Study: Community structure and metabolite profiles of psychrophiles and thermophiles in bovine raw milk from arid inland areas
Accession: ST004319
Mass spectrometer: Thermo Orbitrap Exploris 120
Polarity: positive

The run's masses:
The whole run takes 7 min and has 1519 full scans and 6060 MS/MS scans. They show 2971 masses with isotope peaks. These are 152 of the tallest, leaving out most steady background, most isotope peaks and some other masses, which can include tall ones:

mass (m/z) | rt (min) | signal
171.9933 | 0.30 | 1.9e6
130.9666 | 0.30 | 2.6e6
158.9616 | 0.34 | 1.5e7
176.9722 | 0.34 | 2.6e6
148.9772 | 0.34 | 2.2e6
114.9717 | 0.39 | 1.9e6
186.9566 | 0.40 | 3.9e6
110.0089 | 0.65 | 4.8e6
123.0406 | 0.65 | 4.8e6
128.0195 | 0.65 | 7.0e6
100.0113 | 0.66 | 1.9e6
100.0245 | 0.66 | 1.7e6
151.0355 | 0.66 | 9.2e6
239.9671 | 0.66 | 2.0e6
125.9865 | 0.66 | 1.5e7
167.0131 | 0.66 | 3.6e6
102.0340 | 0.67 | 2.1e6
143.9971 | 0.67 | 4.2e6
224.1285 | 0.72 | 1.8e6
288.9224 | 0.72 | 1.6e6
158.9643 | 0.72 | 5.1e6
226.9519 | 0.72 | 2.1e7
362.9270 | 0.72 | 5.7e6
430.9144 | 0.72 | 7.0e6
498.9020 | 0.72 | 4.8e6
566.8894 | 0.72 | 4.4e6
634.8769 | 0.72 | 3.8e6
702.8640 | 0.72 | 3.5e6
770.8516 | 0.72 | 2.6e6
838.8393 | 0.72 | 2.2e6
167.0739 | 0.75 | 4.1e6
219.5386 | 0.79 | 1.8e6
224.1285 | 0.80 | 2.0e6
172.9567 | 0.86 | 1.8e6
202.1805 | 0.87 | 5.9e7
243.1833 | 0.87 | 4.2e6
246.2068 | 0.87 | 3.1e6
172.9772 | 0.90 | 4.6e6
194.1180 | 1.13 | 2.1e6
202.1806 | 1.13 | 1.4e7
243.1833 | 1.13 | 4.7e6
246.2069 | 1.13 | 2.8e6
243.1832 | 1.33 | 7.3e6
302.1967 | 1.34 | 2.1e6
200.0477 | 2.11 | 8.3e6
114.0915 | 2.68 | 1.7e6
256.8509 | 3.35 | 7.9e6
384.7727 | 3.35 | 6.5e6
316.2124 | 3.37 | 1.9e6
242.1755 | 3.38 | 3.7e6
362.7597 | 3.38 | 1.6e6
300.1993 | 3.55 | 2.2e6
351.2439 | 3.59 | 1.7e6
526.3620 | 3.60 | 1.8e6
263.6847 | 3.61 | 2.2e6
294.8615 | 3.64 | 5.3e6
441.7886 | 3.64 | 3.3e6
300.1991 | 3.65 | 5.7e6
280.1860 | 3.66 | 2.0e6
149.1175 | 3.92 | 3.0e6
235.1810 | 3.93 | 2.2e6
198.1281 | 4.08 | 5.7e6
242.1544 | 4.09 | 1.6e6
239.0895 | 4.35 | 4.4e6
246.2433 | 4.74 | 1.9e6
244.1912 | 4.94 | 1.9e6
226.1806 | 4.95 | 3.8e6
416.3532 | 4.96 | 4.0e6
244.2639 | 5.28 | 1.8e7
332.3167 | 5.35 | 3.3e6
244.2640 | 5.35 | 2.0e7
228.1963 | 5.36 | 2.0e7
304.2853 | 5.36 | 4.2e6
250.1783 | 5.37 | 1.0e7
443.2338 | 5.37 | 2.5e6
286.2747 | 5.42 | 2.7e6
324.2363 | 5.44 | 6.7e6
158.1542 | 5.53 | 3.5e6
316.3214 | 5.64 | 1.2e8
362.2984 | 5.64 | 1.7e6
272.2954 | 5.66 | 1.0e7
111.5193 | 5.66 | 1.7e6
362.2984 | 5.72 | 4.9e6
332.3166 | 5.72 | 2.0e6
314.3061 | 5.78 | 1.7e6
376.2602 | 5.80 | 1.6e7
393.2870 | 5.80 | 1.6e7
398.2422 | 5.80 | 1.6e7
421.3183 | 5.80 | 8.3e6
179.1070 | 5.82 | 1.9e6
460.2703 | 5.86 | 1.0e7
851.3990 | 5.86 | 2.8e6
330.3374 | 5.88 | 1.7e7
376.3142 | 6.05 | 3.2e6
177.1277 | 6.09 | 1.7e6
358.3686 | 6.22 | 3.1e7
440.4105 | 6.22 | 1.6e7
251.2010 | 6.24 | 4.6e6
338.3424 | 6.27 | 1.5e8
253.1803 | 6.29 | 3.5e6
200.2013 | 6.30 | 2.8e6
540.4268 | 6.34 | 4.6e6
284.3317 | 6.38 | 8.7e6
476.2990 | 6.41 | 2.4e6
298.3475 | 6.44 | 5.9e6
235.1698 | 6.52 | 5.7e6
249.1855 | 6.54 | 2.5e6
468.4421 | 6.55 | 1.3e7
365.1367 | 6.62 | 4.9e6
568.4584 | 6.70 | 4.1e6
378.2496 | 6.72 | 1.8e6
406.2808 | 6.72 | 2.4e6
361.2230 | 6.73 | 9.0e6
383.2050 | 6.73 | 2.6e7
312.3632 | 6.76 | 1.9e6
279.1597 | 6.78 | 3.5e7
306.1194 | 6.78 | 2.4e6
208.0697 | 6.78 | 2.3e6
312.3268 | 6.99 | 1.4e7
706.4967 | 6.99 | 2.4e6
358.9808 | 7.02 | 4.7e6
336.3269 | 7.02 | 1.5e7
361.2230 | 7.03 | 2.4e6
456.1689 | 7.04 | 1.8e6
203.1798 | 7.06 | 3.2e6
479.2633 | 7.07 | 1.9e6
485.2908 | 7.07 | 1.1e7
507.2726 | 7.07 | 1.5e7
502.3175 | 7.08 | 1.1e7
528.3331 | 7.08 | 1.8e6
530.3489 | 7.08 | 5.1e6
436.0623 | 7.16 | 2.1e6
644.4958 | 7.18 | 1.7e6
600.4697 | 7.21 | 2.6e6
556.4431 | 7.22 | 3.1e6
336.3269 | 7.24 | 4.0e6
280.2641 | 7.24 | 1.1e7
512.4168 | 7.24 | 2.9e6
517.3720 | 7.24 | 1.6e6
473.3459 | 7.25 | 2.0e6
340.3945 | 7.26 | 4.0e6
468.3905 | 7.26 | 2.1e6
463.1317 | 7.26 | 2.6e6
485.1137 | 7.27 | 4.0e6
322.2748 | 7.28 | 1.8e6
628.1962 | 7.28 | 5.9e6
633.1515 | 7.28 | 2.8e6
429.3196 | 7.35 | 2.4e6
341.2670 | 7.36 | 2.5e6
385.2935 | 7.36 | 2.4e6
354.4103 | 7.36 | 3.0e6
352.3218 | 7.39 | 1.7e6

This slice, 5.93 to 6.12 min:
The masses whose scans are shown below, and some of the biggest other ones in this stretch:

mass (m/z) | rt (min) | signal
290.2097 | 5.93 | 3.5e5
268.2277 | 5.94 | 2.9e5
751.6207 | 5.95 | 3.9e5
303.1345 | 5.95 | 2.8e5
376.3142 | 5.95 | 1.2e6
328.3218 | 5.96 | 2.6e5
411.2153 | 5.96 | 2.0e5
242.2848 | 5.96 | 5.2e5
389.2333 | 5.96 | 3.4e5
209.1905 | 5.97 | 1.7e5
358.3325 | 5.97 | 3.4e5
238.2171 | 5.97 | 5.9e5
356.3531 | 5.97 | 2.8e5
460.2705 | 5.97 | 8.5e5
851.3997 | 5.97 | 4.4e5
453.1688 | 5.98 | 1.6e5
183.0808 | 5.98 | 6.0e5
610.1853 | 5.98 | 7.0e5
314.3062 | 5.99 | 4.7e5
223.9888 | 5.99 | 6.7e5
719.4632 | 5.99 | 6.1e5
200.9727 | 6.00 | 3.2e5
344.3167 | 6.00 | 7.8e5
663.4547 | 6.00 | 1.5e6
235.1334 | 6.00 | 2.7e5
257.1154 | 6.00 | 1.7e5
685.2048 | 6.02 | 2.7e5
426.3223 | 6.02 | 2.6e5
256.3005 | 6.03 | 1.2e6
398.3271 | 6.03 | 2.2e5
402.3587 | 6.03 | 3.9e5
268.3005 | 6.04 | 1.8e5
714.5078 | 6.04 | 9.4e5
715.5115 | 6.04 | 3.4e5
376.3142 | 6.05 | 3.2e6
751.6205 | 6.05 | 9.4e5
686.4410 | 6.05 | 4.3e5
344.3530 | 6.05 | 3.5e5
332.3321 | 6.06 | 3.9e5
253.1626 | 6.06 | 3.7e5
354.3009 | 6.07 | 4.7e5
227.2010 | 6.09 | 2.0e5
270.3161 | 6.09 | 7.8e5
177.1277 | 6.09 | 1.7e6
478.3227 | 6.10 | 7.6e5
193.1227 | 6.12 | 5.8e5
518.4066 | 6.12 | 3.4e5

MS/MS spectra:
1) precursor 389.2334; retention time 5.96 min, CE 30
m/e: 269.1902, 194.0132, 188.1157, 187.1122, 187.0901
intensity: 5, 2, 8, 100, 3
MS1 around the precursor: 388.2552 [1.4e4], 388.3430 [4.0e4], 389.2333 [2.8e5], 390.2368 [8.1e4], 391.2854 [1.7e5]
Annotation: Ion C23H33O5+, likely [M+H]+ of C23H32O5; structure open. Class: Prenol lipids.
Candidates for C23H32O5 [M+H]+, with the chance of each:
- CC(C)c1ccc2c(c1)C(=O)CC1C(C)(C(=O)OCC(O)CO)CCCC21C (in silico) 6%
- CC(C)c1ccc2c(c1)C(=O)CC1C(C)(C(=O)OC(CO)CO)CCCC21C (in silico) 4%
- not listed 90%
Annotated peaks:
- 187.1122 C13H15O+
- 269.1902 C19H25O+ (loss of C4H8O4)

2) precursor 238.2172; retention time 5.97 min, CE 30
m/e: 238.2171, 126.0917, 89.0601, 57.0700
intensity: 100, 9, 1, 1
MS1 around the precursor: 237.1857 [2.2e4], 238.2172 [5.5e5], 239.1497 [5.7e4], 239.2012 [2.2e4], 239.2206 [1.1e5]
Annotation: Ion formula C15H28NO+; adduct and structure open.
Annotated peaks:
- 57.0700 C4H9+ (loss of C11H19NO)
- 126.0917 C7H12NO+ (loss of C8H16)
- 238.2171 C15H28NO+ precursor

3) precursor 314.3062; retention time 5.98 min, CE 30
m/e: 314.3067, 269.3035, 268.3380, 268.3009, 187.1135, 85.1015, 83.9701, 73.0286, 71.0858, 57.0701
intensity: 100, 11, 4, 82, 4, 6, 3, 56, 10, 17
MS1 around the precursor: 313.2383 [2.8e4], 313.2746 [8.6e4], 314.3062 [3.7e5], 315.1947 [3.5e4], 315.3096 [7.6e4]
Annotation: Ion C19H40NO2+, likely [M+H]+ of C19H39NO2; structure open. Class: Carboxylic acids and derivatives.
Annotated peaks:
- 57.0701 C4H9+
- 71.0858 C5H11+
- 73.0286 C3H5O2+
- 85.1015 C6H13+
- 268.3009 C18H38N+ (loss of CH2O2)
- 314.3067 C19H40NO2+ precursor

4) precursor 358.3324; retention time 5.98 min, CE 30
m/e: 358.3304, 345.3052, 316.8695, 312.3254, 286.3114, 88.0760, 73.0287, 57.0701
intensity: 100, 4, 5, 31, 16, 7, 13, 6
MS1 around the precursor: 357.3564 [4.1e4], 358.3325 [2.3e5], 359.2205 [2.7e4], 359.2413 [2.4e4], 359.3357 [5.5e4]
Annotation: Ion formula C21H44NO3+; adduct and structure open.
Annotated peaks:
- 57.0701 C4H9+
- 73.0287 C3H5O2+
- 88.0760 C4H10NO+
- 286.3114 C18H40NO+ (loss of C3H4O2)
- 358.3304 C21H44NO3+ precursor

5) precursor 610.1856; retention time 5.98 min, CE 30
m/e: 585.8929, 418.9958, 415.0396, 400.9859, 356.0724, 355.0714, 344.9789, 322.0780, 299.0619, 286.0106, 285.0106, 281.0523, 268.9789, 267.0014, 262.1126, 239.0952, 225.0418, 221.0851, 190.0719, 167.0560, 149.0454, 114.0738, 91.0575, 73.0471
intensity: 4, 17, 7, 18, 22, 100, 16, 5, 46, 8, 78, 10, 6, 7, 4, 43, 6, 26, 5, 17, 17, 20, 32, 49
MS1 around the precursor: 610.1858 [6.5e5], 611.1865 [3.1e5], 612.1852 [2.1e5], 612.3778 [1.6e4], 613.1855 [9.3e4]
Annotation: Likely siloxane background ion.

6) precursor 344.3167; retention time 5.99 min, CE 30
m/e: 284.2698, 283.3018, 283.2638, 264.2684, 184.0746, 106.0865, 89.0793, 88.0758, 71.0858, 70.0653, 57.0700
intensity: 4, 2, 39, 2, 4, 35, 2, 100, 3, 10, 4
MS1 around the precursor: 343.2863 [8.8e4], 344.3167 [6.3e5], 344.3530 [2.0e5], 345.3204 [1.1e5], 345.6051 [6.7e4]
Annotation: Tentatively N,N-bis(2-hydroxyethyl)hexadecanamide, CCCCCCCCCCCCCCCC(=O)N(CCO)CCO or a related isomer (C20H41NO3, [M+H]+). Class: Fatty Acyls.
Annotated peaks:
- 57.0700 C4H9+
- 70.0653 C4H8N+
- 88.0758 C4H10NO+
- 106.0865 C4H12NO2+
- 283.2638 C18H35O2+ (loss of C2H7NO)

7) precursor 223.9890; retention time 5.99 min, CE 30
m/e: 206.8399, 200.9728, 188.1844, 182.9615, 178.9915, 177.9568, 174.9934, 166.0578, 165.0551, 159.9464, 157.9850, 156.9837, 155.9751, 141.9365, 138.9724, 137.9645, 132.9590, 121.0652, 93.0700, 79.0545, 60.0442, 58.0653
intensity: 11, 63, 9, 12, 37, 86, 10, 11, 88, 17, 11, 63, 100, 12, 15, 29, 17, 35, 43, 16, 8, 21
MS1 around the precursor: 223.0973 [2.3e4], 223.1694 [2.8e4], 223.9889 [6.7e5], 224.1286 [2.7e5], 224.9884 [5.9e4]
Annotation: Likely inorganic or metal-containing ion. This scan alone may not settle the call.

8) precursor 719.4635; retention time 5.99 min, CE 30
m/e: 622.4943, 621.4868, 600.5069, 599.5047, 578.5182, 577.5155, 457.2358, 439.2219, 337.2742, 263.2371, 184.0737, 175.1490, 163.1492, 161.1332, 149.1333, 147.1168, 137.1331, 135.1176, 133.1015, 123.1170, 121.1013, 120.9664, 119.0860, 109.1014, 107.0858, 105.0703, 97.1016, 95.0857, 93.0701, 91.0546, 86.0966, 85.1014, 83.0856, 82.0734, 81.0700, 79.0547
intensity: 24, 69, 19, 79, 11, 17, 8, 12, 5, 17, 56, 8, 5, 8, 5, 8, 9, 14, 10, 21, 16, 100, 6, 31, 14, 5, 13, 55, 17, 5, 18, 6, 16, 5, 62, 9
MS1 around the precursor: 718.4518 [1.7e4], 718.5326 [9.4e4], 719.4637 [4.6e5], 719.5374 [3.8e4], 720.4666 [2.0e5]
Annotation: Mass differences fit H3PO4 to 621.4868. Small ions: 161.1332 C12H17+, 147.1168 C11H15+, 137.1331 C10H17+, 133.1015 C10H13+, 123.1170 C9H15+, 121.1013 C9H13+, 119.0860 C9H11+, 109.1014 C8H13+, 107.0858 C8H11+, 97.1016 C7H13+, 95.0857 C7H11+, 93.0701 C7H9+, 91.0546 C7H7+, 86.0966 C5H12N+, 85.1014 C6H13+, 83.0856 C6H11+, 81.0700 C6H9+, 79.0547 C6H7+. No formula scored well. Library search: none.

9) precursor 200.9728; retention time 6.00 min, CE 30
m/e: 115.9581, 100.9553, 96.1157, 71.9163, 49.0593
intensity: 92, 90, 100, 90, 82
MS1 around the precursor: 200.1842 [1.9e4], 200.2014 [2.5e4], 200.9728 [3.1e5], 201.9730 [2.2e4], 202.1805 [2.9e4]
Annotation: Likely inorganic or metal-containing ion.

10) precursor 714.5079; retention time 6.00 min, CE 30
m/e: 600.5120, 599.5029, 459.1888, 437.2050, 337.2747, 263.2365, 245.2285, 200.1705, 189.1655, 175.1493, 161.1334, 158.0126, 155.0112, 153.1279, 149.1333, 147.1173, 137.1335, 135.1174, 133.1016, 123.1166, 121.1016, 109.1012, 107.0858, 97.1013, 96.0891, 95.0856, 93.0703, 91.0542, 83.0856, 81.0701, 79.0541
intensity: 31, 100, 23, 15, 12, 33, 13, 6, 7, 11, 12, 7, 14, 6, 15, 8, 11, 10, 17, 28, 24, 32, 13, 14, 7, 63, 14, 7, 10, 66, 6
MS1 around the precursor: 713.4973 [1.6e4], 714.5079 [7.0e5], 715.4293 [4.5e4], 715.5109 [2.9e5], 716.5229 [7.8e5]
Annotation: Ion formula C39H73NO8P+; adduct and structure open. Class: Glycerophospholipids.
Annotated peaks:
- 79.0541 C6H7+
- 81.0701 C6H9+
- 83.0856 C6H11+
- 91.0542 C7H7+
- 93.0703 C7H9+
- 95.0856 C7H11+
- 97.1013 C7H13+
- 107.0858 C8H11+
- 109.1012 C8H13+
- 121.1016 C9H13+
- 123.1166 C9H15+
- 133.1016 C10H13+
- 135.1174 C10H15+
- 137.1335 C10H17+
- 147.1173 C11H15+
- 149.1333 C11H17+
- 153.1279 C10H17O+
- 155.0112 C3H8O5P+
- 161.1334 C12H17+
- 175.1493 C13H19+
- 263.2365 C18H31O+
- 337.2747 C21H37O3+
- 600.5120 C35H71NO4P+ (loss of C4H2O4)

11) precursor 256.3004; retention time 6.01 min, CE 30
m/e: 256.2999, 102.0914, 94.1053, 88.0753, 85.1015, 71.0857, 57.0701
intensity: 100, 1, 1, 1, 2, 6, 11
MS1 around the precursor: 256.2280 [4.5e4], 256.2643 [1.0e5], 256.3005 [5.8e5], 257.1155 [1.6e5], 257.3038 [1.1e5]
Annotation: Ion formula C17H38N+; adduct and structure open. Class: Organonitrogen compounds.
Annotated peaks:
- 57.0701 C4H9+ (loss of C13H29N)
- 71.0857 C5H11+ (loss of C12H27N)
- 85.1015 C6H13+ (loss of C11H25N)
- 256.2999 C17H38N+ precursor

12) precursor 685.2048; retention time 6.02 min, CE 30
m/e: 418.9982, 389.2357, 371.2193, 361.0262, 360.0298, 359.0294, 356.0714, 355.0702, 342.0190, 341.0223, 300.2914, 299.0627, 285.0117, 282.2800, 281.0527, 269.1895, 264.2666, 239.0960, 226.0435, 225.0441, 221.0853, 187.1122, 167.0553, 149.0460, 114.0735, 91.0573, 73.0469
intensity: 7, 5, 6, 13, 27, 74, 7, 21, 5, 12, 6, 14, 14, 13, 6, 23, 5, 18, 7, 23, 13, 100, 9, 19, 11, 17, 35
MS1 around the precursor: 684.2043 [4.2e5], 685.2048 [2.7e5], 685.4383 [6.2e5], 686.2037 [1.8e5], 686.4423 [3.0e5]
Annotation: Likely siloxane background ion. The spectrum may be mixed.

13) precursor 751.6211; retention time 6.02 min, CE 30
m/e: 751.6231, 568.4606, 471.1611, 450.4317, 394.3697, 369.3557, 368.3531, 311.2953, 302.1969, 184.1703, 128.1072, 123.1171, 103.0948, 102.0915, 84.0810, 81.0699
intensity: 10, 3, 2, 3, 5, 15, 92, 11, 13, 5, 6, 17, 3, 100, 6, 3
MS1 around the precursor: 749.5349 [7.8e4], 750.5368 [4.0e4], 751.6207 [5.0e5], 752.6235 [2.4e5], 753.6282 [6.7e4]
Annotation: Small ions: 128.1072 C7H14NO+, 123.1171 C9H15+, 102.0915 C5H12NO+, 84.0810 C5H10N+. Candidate ion formulas, none certain: C44H83N2O7+ 0.46. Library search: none.

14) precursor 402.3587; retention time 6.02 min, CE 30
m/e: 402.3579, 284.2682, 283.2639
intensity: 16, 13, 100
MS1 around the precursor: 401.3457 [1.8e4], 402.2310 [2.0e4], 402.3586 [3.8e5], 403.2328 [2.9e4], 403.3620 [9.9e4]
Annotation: Best ion formula, uncertain: C23H48NO4+.
Candidates, with the chance of each:
- 2-hexadecanoyloxyethyl-bis(2-hydroxyethyl)-methylazanium, CCCCCCCCCCCCCCCC(=O)OCC[N+](C)(CCO)CCO as [M]+ 5%
- 12-(oxan-2-yloxy)octadecanoic acid, CCCCCCC(CCCCCCCCCCC(=O)O)OC1CCCCO1 as [M+NH4]+ 3%
- CCCCCCCCCCCCCCCC(=O)OCCN(C)CCOCCO as [M+H]+ (in silico) 3%
- not listed 89%
Annotated peaks:
- 283.2639 C18H35O2+ (loss of C5H13NO2)
- 402.3579 C23H48NO4+ precursor

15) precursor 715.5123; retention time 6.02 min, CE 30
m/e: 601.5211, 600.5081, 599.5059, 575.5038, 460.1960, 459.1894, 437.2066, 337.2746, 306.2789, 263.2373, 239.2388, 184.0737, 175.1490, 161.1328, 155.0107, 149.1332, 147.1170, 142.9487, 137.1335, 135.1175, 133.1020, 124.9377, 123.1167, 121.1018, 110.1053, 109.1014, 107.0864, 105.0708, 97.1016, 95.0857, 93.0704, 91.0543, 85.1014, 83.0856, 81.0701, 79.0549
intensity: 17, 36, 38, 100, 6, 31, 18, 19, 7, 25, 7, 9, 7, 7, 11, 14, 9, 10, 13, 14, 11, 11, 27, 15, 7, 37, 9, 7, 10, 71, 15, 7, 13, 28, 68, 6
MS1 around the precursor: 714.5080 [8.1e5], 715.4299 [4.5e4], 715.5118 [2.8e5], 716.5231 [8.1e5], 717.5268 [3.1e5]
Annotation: Ion formula C39H73NO8P+; adduct and structure open. Class: Glycerophospholipids. The selected precursor is its M+1 isotope peak.

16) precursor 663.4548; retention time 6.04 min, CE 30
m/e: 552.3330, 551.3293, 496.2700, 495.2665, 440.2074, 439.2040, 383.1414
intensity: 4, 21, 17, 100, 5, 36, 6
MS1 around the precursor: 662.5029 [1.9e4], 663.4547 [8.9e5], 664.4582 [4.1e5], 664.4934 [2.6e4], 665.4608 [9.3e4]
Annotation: [M+H]+ of C42H63O4P, probably Tris(2,4-di-tert-butylphenyl)phosphate, CC(C)(C)c1ccc(OP(=O)(Oc2ccc(C(C)(C)C)cc2C(C)(C)C)Oc2ccc(C(C)(C)C)cc2C(C)(C)C)c(C(C)(C)C)c1. Class: Organic phosphoric acids and derivatives.
Candidates for C42H63O4P [M+H]+, with the chance of each:
- Tris(2,4-di-tert-butylphenyl)phosphate, CC(C)(C)c1ccc(OP(=O)(Oc2ccc(C(C)(C)C)cc2C(C)(C)C)Oc2ccc(C(C)(C)C)cc2C(C)(C)C)c(C(C)(C)C)c1 83%
- not listed 17%
Annotated peaks:
- 383.1414 C22H24O4P+
- 439.2040 C26H32O4P+
- 495.2665 C30H40O4P+ (loss of C12H24)
- 551.3293 C34H48O4P+ (loss of C8H16)

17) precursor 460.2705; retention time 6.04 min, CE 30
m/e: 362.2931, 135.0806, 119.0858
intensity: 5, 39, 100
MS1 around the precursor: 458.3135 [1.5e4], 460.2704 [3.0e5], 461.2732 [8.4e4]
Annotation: Best ion formula, uncertain: C26H38NO6+.
Annotated peaks:
- 119.0858 C9H11+
- 135.0806 C9H11O+

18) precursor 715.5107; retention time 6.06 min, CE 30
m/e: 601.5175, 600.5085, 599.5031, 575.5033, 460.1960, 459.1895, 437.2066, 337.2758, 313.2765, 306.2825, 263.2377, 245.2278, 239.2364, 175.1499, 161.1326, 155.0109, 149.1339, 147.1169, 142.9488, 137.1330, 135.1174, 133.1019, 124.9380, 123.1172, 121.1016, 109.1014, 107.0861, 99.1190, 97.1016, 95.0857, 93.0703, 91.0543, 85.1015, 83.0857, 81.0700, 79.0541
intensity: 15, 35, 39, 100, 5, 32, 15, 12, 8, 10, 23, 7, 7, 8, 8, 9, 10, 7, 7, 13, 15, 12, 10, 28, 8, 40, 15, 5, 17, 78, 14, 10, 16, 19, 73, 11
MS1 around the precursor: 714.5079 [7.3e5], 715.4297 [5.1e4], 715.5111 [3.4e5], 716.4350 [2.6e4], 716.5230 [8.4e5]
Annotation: A weak lead: PA 36:4, C39H69O8P, [M+NH4]+. The selected precursor is its M+1 isotope peak.

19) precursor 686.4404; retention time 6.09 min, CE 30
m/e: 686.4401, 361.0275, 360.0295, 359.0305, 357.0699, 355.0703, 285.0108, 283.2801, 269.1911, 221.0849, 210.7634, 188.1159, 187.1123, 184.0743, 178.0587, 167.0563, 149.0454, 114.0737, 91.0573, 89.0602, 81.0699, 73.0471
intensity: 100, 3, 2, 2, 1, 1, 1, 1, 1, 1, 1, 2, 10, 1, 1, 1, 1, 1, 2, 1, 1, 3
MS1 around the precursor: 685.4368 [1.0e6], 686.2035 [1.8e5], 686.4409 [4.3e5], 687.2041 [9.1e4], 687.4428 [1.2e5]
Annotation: Small ions: 167.0563 C6H7N4O2+, 89.0602 C4H9O2+, 81.0699 C6H9+. No formula scored well. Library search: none.

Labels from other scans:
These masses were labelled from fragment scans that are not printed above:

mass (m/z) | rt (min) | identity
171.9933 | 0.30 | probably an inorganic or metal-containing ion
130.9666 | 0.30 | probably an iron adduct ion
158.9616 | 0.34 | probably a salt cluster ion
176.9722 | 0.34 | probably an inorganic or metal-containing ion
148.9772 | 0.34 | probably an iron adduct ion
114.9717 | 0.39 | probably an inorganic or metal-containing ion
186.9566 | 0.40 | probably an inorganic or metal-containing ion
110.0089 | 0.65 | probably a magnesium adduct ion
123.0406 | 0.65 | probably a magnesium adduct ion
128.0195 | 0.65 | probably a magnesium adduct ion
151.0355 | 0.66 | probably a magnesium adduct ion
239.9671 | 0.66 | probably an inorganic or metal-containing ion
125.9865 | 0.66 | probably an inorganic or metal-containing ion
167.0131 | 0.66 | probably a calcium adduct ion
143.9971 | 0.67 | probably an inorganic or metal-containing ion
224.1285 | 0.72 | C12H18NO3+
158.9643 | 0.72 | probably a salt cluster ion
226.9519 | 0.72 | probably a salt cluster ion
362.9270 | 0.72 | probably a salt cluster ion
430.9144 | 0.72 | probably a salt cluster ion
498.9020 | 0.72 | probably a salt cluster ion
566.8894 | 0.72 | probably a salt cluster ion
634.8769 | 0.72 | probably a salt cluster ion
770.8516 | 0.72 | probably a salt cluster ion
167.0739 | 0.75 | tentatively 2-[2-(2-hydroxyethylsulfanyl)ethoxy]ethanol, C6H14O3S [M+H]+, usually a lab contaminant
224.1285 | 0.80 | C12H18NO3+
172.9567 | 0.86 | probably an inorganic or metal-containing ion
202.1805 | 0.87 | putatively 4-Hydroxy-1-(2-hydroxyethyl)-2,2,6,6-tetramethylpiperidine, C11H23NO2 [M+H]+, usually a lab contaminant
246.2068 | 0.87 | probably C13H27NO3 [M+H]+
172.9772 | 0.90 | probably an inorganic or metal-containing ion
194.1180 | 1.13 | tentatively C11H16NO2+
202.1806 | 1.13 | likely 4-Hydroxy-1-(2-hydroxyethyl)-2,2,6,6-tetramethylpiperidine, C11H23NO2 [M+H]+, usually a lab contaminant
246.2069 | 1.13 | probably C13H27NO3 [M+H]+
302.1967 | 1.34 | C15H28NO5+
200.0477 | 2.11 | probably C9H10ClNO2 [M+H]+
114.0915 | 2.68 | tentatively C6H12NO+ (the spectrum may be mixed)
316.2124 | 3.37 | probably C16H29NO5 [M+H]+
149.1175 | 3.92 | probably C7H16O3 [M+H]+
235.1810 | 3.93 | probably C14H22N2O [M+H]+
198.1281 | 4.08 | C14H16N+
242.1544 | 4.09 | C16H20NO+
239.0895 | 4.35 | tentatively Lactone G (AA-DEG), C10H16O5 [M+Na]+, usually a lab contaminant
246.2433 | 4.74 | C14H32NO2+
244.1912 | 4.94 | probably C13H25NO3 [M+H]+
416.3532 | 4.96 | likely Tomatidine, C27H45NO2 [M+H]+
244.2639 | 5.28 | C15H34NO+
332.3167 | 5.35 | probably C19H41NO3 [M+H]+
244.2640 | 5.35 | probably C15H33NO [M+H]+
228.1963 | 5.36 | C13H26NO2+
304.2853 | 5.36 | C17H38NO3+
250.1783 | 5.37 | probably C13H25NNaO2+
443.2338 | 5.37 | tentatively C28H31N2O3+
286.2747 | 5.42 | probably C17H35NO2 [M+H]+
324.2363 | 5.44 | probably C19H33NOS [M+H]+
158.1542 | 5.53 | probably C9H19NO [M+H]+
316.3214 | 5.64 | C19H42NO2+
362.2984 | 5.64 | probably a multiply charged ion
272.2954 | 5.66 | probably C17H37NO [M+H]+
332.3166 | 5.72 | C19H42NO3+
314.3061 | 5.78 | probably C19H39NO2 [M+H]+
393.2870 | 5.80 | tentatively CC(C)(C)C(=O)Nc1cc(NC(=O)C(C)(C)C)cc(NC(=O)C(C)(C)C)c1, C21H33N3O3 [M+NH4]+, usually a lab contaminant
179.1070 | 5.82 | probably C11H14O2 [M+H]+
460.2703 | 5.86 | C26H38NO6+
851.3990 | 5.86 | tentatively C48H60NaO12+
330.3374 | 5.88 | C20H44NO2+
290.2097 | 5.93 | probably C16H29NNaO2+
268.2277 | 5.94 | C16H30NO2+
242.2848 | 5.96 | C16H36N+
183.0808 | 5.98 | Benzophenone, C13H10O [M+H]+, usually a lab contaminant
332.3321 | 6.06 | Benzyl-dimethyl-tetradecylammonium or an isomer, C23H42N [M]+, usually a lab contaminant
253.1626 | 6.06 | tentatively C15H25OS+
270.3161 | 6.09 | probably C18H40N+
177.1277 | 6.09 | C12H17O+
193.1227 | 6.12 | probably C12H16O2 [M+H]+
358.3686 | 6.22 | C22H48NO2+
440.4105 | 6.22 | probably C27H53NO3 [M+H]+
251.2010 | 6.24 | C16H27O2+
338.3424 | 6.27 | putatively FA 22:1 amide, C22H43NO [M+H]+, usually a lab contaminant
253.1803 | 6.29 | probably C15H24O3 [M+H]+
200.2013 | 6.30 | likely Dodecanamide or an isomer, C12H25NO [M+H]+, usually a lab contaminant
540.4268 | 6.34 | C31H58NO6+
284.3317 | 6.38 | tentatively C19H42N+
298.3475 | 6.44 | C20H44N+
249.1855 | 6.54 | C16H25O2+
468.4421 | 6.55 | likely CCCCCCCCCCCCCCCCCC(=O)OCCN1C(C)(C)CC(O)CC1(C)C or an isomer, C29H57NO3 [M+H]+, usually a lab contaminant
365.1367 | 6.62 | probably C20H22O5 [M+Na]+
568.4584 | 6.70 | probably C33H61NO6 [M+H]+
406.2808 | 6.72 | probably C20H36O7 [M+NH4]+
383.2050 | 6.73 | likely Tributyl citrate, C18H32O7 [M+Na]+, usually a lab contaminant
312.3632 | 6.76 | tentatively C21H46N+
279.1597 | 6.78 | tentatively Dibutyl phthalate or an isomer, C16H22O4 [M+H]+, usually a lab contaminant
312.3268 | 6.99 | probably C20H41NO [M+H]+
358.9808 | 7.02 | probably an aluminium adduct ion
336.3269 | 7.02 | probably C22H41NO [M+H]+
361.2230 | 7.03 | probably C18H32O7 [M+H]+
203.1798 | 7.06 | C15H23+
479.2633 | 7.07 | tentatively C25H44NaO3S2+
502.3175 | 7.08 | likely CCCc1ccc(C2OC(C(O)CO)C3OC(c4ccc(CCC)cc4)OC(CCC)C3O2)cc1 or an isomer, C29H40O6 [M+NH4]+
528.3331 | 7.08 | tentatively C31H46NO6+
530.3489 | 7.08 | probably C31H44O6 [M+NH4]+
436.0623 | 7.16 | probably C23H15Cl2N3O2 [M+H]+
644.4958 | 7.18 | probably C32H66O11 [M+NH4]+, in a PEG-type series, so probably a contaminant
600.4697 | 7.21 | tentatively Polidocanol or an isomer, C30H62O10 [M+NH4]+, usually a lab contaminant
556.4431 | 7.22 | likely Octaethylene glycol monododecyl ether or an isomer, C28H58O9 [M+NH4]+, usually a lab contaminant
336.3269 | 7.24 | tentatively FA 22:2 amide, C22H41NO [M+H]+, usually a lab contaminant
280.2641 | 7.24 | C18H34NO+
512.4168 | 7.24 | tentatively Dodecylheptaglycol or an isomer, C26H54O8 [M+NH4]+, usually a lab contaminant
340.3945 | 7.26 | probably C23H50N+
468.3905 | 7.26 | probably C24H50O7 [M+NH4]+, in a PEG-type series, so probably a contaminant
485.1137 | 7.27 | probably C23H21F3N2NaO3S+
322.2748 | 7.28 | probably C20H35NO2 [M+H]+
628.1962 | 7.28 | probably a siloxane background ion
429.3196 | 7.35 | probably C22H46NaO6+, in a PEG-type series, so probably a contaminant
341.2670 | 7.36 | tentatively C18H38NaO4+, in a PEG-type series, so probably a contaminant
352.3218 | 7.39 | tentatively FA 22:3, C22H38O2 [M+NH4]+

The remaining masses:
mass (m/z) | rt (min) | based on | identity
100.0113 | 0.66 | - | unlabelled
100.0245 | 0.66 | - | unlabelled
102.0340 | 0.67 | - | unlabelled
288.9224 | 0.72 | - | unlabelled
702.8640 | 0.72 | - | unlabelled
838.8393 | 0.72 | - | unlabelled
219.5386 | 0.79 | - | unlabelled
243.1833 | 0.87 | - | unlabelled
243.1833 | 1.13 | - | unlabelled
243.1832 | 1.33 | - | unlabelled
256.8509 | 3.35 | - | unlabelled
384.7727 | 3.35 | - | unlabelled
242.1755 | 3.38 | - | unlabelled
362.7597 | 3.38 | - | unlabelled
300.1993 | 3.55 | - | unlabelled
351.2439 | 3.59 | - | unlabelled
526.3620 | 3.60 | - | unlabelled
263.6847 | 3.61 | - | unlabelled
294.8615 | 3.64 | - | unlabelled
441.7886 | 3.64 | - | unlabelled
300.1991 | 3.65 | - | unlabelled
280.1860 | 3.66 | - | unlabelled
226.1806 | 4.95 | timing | probably [M+H-H2O]+ of the molecule that gives 244.1912 (C13H25NO3)
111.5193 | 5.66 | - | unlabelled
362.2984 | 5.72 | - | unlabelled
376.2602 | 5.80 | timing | probably [M+H]+ of the molecule that gives 393.2870 (C21H33N3O3), usually a lab contaminant
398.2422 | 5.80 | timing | probably [M+Na]+ of the molecule that gives 393.2870 (C21H33N3O3), usually a lab contaminant
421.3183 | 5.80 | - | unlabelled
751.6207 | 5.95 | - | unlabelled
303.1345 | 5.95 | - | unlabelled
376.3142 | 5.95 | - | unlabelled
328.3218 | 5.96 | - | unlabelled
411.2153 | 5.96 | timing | probably [M+Na]+ of the molecule that gives 389.2333 (C23H32O5)
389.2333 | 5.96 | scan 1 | probably C23H32O5 [M+H]+
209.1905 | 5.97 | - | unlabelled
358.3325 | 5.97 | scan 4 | C21H44NO3+
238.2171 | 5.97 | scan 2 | C15H28NO+
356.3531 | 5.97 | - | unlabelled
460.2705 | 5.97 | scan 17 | tentatively C26H38NO6+
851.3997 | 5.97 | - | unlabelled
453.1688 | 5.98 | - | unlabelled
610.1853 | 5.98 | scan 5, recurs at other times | probably a siloxane background ion (perhaps background, or a peak's tail)
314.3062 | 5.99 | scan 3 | probably C19H39NO2 [M+H]+
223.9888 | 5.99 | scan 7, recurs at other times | probably an inorganic or metal-containing ion (perhaps background, or a peak's tail)
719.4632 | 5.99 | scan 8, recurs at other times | unlabelled (perhaps background, or a peak's tail)
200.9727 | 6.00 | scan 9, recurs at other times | probably an inorganic or metal-containing ion (perhaps background, or a peak's tail)
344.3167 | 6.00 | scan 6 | tentatively N,N-bis(2-hydroxyethyl)hexadecanamide or an isomer, C20H41NO3 [M+H]+, usually a lab contaminant
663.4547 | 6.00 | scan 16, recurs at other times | likely Tris(2,4-di-tert-butylphenyl)phosphate, C42H63O4P [M+H]+, usually a lab contaminant (perhaps background, or a peak's tail)
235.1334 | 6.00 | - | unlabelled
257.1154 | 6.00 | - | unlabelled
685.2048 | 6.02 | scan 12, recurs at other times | probably a siloxane background ion (perhaps background, or a peak's tail)
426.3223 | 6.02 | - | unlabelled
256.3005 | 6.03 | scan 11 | C17H38N+
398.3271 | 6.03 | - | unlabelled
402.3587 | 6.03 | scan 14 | tentatively C23H48NO4+
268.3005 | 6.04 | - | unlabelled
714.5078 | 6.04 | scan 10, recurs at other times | C39H73NO8P+ (perhaps background, or a peak's tail)
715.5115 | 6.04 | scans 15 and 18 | perhaps an isotope peak of C39H73NO8P+
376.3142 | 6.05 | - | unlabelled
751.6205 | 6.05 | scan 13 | unlabelled
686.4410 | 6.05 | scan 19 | unlabelled
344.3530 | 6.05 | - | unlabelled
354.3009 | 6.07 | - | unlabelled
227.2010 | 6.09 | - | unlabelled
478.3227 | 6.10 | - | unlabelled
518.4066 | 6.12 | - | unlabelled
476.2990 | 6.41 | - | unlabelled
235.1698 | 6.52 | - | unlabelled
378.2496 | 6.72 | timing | probably [M+NH4]+ of the molecule that gives 383.2050 (likely Tributyl citrate), usually a lab contaminant
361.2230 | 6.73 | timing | probably [M+H]+ of the molecule that gives 383.2050 (likely Tributyl citrate), usually a lab contaminant
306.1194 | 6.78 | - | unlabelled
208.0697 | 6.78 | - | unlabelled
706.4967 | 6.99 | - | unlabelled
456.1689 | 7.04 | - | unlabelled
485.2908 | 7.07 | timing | probably [M+H]+ of the molecule that gives 502.3175 (C29H40O6)
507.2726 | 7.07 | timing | probably [M+Na]+ of the molecule that gives 502.3175 (C29H40O6)
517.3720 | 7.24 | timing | probably [M+Na]+ of the molecule that gives 512.4168 (tentatively Dodecylheptaglycol or an isomer), usually a lab contaminant
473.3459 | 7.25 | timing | probably [M+Na]+ of the molecule that gives 468.3905 (C24H50O7), in a PEG-type series, so probably a contaminant
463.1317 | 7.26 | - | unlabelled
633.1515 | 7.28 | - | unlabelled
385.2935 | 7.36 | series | likely a PEG-type polymer or detergent, in a series 44.026 Da apart in neutral mass
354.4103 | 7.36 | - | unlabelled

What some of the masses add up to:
- At 4.94 min, 2 masses probably come from one molecule, C13H25NO3: 244.1912 [M+H]+ and 226.1806 [M+H-H2O]+.
- At 5.80 min, 3 masses probably come from one molecule, tentatively CC(C)(C)C(=O)Nc1cc(NC(=O)C(C)(C)C)cc(NC(=O)C(C)(C)C)c1 (C21H33N3O3), usually a lab contaminant: 393.2870 [M+NH4]+, 376.2602 [M+H]+ and 398.2422 [M+Na]+.
- At 5.96 min, 2 masses probably come from one molecule, C23H32O5: 389.2333 [M+H]+ and 411.2153 [M+Na]+.
- At 6.73 min, 3 masses probably come from one molecule, likely Tributyl citrate (C18H32O7), usually a lab contaminant: 383.2050 [M+Na]+, 361.2230 [M+H]+ and 378.2496 [M+NH4]+.
- At 7.08 min, 3 masses probably come from one molecule, likely CCCc1ccc(C2OC(C(O)CO)C3OC(c4ccc(CCC)cc4)OC(CCC)C3O2)cc1 or an isomer (C29H40O6): 502.3175 [M+NH4]+, 485.2908 [M+H]+ and 507.2726 [M+Na]+.
- At 7.24 min, 2 masses probably come from one molecule, tentatively Dodecylheptaglycol or an isomer (C26H54O8), usually a lab contaminant: 512.4168 [M+NH4]+ and 517.3720 [M+Na]+.
- At 7.26 min, 2 masses probably come from one molecule, C24H50O7, in a PEG-type series, so probably a contaminant: 468.3905 [M+NH4]+ and 473.3459 [M+Na]+.